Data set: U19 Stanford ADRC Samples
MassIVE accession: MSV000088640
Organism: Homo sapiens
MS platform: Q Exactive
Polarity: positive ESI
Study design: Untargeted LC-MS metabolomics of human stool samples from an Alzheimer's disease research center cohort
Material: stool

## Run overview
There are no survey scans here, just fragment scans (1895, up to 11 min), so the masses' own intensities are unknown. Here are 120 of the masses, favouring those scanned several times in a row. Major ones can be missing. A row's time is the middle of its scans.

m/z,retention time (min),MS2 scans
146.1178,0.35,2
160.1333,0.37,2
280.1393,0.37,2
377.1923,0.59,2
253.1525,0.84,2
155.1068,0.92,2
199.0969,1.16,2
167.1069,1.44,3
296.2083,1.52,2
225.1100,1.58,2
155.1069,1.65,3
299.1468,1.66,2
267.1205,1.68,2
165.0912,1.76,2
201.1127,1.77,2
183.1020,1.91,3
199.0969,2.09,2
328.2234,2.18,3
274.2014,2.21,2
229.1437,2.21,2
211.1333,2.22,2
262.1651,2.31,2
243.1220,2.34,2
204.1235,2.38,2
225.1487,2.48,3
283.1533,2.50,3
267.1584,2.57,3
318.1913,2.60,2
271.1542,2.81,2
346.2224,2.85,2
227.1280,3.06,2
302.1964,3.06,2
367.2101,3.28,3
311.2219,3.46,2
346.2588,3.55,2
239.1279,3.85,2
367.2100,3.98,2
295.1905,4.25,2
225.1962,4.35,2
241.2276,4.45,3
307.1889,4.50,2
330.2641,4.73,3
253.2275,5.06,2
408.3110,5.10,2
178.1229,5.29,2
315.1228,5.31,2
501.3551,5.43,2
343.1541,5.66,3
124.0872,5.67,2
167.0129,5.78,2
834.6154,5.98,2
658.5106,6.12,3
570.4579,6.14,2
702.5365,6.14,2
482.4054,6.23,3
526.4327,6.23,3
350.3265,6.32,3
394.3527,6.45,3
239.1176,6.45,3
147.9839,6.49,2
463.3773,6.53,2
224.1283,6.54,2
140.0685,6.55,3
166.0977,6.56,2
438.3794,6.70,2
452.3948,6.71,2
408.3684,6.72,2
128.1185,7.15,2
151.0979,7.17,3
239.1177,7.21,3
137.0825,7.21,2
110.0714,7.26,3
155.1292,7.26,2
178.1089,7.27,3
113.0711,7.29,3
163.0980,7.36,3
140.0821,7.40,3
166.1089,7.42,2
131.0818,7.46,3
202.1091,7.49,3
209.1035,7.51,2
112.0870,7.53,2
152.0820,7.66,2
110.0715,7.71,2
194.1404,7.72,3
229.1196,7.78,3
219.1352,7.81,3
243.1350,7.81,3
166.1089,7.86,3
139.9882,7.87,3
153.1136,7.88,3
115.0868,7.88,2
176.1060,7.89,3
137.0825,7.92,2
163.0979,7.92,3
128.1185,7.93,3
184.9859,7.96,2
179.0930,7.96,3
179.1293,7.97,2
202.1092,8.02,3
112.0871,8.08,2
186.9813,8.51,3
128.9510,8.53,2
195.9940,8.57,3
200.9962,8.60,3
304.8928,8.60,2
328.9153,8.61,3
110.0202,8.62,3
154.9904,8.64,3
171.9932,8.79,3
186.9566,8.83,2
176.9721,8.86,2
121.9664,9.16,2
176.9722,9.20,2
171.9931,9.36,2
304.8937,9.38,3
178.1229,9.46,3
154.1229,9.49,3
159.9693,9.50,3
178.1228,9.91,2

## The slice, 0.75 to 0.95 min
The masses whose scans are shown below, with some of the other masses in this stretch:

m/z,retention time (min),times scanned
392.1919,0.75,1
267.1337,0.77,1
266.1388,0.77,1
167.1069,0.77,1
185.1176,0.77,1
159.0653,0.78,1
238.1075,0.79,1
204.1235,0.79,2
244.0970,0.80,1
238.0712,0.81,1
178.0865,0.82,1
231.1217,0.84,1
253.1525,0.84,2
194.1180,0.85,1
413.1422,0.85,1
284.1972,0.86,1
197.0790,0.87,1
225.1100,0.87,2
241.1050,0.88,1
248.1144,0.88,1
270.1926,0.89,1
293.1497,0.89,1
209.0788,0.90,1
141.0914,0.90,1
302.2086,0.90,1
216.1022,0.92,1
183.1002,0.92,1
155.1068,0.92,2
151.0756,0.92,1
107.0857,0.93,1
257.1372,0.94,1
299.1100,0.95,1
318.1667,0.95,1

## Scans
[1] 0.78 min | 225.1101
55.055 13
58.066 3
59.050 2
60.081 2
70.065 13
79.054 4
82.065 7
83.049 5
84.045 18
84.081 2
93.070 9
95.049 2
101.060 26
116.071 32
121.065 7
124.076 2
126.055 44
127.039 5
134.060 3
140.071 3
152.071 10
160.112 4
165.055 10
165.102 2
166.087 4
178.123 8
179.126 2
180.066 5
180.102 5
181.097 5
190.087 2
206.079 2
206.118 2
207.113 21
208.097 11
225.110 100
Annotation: Small ions: 166.087 C9H12NO2+, 165.102 C9H13N2O+, 160.112 C11H14N+, 152.071 C8H10NO2+, 116.071 C5H10NO2+, 101.060 C5H9O2+, 83.049 C5H7O+, 82.065 C5H8N+, 70.065 C4H8N+, 60.081 C3H10N+, 58.066 C3H8N+, 55.055 C4H7+. Possible markers: 70.065 (proline immonium). Candidate ion formulas, none certain: C8H13N6O2+ 0.09. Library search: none.

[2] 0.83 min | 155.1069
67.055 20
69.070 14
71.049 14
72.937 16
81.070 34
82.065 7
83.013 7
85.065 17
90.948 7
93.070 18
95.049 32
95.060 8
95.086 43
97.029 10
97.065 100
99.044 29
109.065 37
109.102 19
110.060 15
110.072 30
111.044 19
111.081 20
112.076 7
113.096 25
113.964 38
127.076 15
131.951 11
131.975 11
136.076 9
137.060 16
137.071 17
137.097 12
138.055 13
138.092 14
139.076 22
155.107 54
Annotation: Ion C9H15O2+, likely [M+H]+ of C9H14O2; structure open. Estimated probability 0.96.
Peaks: 67.055 C5H7+ loss of C4H8O2; 69.070 C5H9+ loss of C4H6O2; 71.049 C4H7O+ loss of C5H8O; 81.070 C6H9+ loss of C3H6O2; 83.013 C4H3O2+ loss of C5H12; 85.065 C5H9O+ loss of C4H6O; 93.070 C7H9+ loss of C2H6O2; 95.049 C6H7O+ loss of C3H8O; 95.086 C7H11+ loss of C2H4O2; 97.029 C5H5O2+ loss of C4H10; 97.065 C6H9O+ loss of C3H6O; 99.044 C5H7O2+ loss of C4H8; 109.065 C7H9O+ loss of C2H6O; 109.102 C8H13+ loss of CH2O2; 111.044 C6H7O2+ loss of C3H8; 111.081 C7H11O+ loss of C2H4O; 113.096 C7H13O+ loss of C2H2O; 127.076 C7H11O2+ loss of C2H4; 137.097 C9H13O+ loss of H2O; 139.076 C8H11O2+ loss of CH4; 155.107 C9H15O2+ precursor
Structure candidates for C9H14O2 [M+H]+, most likely first: 4-methyloct-3-ene-2,7-dione, CC(=O)C=C(C)CCC(C)=O, p=6%; 3-methyloct-3-ene-2,7-dione, CC(=O)CCC=C(C)C(C)=O, p=6%; something else, p=88%

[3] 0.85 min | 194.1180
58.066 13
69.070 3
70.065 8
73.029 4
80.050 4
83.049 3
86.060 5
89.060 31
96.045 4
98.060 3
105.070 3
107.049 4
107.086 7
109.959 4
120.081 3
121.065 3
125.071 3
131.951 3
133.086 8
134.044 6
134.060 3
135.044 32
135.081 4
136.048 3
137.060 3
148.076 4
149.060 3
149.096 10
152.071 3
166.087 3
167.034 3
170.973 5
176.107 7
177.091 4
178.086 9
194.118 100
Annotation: Ion formula C11H16NO2+; adduct and structure open. Estimated probability 0.96.
Peaks: 58.066 C3H8N+ loss of C8H8O2; 69.070 C5H9+ loss of C6H7NO2; 70.065 C4H8N+ loss of C7H8O2; 73.029 C3H5O2+ loss of C8H11N; 80.050 C5H6N+ loss of C6H10O2; 83.049 C5H7O+ loss of C6H9NO; 86.060 C4H8NO+ loss of C7H8O; 96.045 C5H6NO+ loss of C6H10O; 98.060 C5H8NO+ loss of C6H8O; 105.070 C8H9+ loss of C3H7NO2; 107.049 C7H7O+ loss of C4H9NO; 107.086 C8H11+ loss of C3H5NO2; 120.081 C8H10N+ loss of C3H6O2; 121.065 C8H9O+ loss of C3H7NO; 134.060 C8H8NO+ loss of C3H8O; 135.044 C8H7O2+ loss of C3H9N; 135.081 C9H11O+ loss of C2H5NO; 137.060 C8H9O2+ loss of C3H7N; 148.076 C9H10NO+ loss of C2H6O; 149.060 C9H9O2+ loss of C2H7N; 149.096 C10H13O+ loss of CH3NO; 152.071 C8H10NO2+ loss of C3H6; 166.087 C9H12NO2+ loss of C2H4; 176.107 C11H14NO+ loss of H2O; 177.091 C11H13O2+ loss of NH3; 178.086 C10H12NO2+ loss of CH4; 194.118 C11H16NO2+ precursor

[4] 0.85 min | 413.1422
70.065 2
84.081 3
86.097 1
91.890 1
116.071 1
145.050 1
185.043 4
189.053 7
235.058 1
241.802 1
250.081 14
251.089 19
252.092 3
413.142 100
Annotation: Losses from the precursor: C6H10O5 to 251.089. Small ions: 116.071 C5H10NO2+, 86.097 C5H12N+, 84.081 C5H10N+, 70.065 C4H8N+. Formula: undetermined. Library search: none.

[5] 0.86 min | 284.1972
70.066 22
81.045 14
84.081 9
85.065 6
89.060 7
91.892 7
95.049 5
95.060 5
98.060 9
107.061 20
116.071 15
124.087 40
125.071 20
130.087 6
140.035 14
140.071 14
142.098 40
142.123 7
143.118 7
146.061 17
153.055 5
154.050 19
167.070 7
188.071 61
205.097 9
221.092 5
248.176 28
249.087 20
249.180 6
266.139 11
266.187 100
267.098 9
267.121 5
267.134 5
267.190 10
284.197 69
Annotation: Ion C14H26N3O3+, likely [M+H]+ of C14H25N3O3; structure open. Estimated probability 0.78.
Peaks: 70.066 C4H8N+; 81.045 C4H5N2+; 84.081 C5H10N+; 85.065 C5H9O+ loss of C9H17N3O2; 95.049 C6H7O+ loss of C8H19N3O2; 95.060 C5H7N2+ loss of C9H19NO3; 98.060 C5H8NO+ loss of C9H18N2O2; 107.061 C6H7N2+ loss of C8H19NO3; 116.071 C5H10NO2+ loss of C9H16N2O; 124.087 C6H10N3+ loss of C8H16O3; 125.071 C6H9N2O+ loss of C8H17NO2; 130.087 C6H12NO2+ loss of C8H14N2O; 140.035 C6H6NO3+ loss of C8H20N2; 140.071 C7H10NO2+ loss of C7H16N2O; 142.098 C6H12N3O+ loss of C8H14O2; 142.123 C8H16NO+ loss of C6H10N2O2; 143.118 C7H15N2O+ loss of C7H11NO2; 146.061 C9H8NO+; 153.055 C8H9O3+ loss of C6H17N3; 154.050 C7H8NO3+ loss of C7H18N2; 167.070 C9H11O3+ loss of C5H15N3; 248.176 C14H22N3O+ loss of 2 H2O; 266.187 C14H24N3O2+ loss of H2O; 284.197 C14H26N3O3+ precursor

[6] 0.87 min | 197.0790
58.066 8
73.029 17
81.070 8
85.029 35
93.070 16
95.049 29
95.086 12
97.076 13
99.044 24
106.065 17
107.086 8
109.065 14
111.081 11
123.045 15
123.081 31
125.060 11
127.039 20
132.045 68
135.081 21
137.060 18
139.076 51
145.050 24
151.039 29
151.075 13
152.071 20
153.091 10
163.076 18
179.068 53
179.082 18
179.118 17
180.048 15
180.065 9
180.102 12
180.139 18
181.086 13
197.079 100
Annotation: Losses from the precursor: H2O to 179.068. Small ions: 152.071 C8H10NO2+, 145.050 C6H9O4+, 127.039 C6H7O3+, 125.060 C7H9O2+, 123.081 C8H11O+, 123.045 C7H7O2+, 111.081 C7H11O+, 107.086 C8H11+, 106.065 C7H8N+, 99.044 C5H7O2+, 95.086 C7H11+, 95.049 C6H7O+, 93.070 C7H9+, 85.029 C4H5O2+, 81.070 C6H9+, 73.029 C3H5O2+, 58.066 C3H8N+. Formula: undetermined. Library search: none.

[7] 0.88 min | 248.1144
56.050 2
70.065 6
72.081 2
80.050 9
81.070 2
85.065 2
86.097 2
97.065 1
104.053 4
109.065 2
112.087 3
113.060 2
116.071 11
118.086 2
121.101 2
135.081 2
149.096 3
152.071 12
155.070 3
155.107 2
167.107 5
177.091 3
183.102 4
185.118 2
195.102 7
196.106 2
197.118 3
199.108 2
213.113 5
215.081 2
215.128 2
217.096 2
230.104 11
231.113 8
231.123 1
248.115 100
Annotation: Ion formula probably C11H14N5O2+. Estimated probability 0.59.
Peaks: 56.050 C3H6N+ loss of C8H8N4O2; 70.065 C4H8N+ loss of C7H6N4O2; 72.081 C4H10N+ loss of C7H4N4O2; 80.050 C5H6N+ loss of C6H8N4O2; 81.070 C6H9+ loss of C5H5N5O2; 85.065 C5H9O+ loss of C6H5N5O; 97.065 C6H9O+ loss of C5H5N5O; 109.065 C7H9O+ loss of C4H5N5O; 112.087 C5H10N3+ loss of C6H4N2O2; 113.060 C6H9O2+ loss of C5H5N5; 116.071 C5H10NO2+ loss of C6H4N4; 152.071 C8H10NO2+ loss of C3H4N4; 215.081 C10H9N5O+•; 217.096 C10H11N5O+•; 230.104 C11H12N5O+ loss of H2O; 248.115 C11H14N5O2+ precursor

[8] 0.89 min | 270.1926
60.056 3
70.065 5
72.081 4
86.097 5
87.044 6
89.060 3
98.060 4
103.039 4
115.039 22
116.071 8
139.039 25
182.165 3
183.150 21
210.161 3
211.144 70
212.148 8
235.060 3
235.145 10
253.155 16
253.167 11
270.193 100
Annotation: Ion C12H24N5O2+, likely [M+H]+ of C12H23N5O2; structure open. Estimated probability 0.78.
Peaks: 70.065 C4H8N+; 72.081 C4H10N+ loss of C8H14N4O2; 86.097 C5H12N+ loss of C7H12N4O2; 87.044 C4H7O2+ loss of C8H17N5; 98.060 C5H8NO+ loss of C7H16N4O; 116.071 C5H10NO2+ loss of C7H14N4; 182.165 C10H20N3+ loss of C2H4N2O2; 183.150 C10H19N2O+ loss of C2H5N3O; 210.161 C11H20N3O+ loss of CH4N2O; 211.144 C11H19N2O2+ loss of CH5N3; 253.167 C12H21N4O2+ loss of NH3; 270.193 C12H24N5O2+ precursor
Structure candidates for C12H23N5O2 [M+H]+, most likely first: cyclo(L-Leu-Arg), CC(C)CC1NC(=O)C(CCCNC(=N)N)NC1=O, p=33%; CCC(C)C1NC(=O)C(CCCNC(=N)N)NC1=O (in silico), p=5%; something else, p=62%

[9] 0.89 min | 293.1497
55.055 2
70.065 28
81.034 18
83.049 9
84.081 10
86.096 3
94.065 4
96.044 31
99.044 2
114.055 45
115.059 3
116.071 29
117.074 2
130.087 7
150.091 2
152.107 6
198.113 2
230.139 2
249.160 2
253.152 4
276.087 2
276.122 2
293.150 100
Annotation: Ion formula probably C15H21N2O4+. This spectrum alone may not be enough to confirm it. Estimated probability 0.59.
Peaks: 55.055 C4H7+; 70.065 C4H8N+; 81.034 C5H5O+; 83.049 C5H7O+; 84.081 C5H10N+; 86.096 C5H12N+; 94.065 C6H8N+ loss of C9H13NO4; 96.044 C5H6NO+ loss of C10H15NO3; 99.044 C5H7O2+ loss of C10H14N2O2; 114.055 C5H8NO2+ loss of C10H13NO2; 116.071 C5H10NO2+ loss of C10H11NO2; 130.087 C6H12NO2+ loss of C9H9NO2; 150.091 C9H12NO+ loss of C6H9NO3; 152.107 C9H14NO+ loss of C6H7NO3; 198.113 C10H16NO3+ loss of C5H5NO; 249.160 C14H21N2O2+ loss of CO2; 276.122 C15H18NO4+ loss of NH3; 293.150 C15H21N2O4+ precursor

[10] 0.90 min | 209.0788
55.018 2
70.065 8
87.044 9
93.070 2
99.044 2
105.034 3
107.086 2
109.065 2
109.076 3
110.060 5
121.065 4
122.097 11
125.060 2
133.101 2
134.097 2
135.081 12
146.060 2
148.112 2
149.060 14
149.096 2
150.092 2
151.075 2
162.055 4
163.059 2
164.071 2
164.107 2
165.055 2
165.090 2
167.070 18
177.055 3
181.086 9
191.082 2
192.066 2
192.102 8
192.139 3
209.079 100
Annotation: Small ions: 125.060 C7H9O2+, 109.065 C7H9O+, 107.086 C8H11+, 99.044 C5H7O2+, 93.070 C7H9+, 87.044 C4H7O2+, 70.065 C4H8N+, 55.018 C3H3O+. Possible markers: 70.065 (proline immonium). Formula: undetermined. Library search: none.

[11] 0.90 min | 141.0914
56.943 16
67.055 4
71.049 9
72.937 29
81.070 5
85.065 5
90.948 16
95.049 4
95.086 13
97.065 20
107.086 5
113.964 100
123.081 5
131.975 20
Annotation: Ion C8H13O2+, likely [M+H]+ of C8H12O2; structure open. Some main peaks are unassigned, so the spectrum may be mixed.

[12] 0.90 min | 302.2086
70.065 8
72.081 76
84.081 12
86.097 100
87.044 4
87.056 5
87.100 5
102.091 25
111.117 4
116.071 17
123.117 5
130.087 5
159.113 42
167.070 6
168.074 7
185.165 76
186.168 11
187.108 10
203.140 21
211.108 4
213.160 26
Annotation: Tentatively Val-Ala-Ile, CCC(C)C(NC(=O)C(C)NC(=O)C(N)C(C)C)C(=O)O or a related isomer (C14H27N3O4, [M+H]+). Estimated probability 0.50. Likely class: Polypeptides.
Peaks: 70.065 C4H8N+; 72.081 C4H10N+; 84.081 C5H10N+; 86.097 C5H12N+; 87.044 C4H7O2+; 87.056 C3H7N2O+; 102.091 C5H12NO+; 111.117 C8H15+ loss of C6H13N3O4; 116.071 C5H10NO2+ loss of C9H18N2O2; 123.117 C9H15+ loss of C5H13N3O4; 130.087 C6H12NO2+ loss of C8H16N2O2; 159.113 C7H15N2O2+ loss of C7H13NO2; 185.165 C10H21N2O+ loss of C4H7NO3; 187.108 C8H15N2O3+ loss of C6H13NO; 203.140 C9H19N2O3+ loss of C5H9NO; 213.160 C11H21N2O2+ loss of C3H7NO2

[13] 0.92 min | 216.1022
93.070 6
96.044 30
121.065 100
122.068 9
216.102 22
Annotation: Ion formula probably C13H14NO2+. Estimated probability 0.80.
Peaks: 93.070 C7H9+ loss of C6H5NO2; 96.044 C5H6NO+ loss of C8H8O; 121.065 C8H9O+ loss of C5H5NO; 216.102 C13H14NO2+ precursor

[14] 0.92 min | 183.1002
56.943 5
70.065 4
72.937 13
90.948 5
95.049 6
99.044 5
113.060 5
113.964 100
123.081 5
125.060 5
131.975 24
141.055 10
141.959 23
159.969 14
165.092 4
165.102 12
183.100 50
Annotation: Reads as inorganic or metal-containing ion. Estimated probability 0.80.

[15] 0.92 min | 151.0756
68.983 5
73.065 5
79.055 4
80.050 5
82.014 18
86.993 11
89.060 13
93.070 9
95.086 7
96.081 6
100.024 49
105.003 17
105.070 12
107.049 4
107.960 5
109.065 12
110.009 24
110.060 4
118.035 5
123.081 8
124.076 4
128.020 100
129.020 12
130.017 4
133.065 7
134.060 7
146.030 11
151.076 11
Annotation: Ion formula C9H11O2+; adduct and structure open. Some main peaks are unassigned, so the spectrum may be mixed.

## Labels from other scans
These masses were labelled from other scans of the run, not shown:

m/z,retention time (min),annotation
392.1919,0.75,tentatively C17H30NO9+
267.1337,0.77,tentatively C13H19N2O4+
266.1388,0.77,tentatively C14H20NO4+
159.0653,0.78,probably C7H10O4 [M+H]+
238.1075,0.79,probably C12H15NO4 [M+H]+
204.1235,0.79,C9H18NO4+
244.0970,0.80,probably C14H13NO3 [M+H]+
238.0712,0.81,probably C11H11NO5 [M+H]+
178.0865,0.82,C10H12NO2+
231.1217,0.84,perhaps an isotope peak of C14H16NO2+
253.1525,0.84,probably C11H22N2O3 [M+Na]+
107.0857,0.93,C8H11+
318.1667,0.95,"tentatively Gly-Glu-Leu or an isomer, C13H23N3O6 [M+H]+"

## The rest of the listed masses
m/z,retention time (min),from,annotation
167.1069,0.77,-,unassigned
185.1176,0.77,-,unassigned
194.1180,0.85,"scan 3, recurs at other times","C11H16NO2+ (perhaps background, or a peak's tail)"
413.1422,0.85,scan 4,unassigned
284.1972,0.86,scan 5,probably C14H25N3O3 [M+H]+
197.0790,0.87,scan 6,unassigned
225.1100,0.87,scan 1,unassigned
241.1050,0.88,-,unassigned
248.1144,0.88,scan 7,tentatively C11H14N5O2+
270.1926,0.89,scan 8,probably C12H23N5O2 [M+H]+
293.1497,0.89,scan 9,tentatively C15H21N2O4+
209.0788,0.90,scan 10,unassigned
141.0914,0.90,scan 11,probably C8H12O2 [M+H]+ (the spectrum may be mixed)
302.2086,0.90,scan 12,"tentatively Val-Ala-Ile or an isomer, C14H27N3O4 [M+H]+"
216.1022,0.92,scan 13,tentatively C13H14NO2+
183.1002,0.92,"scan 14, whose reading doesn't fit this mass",unassigned
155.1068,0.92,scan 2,probably C9H14O2 [M+H]+
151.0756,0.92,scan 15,probably C9H11O2+ (the spectrum may be mixed)
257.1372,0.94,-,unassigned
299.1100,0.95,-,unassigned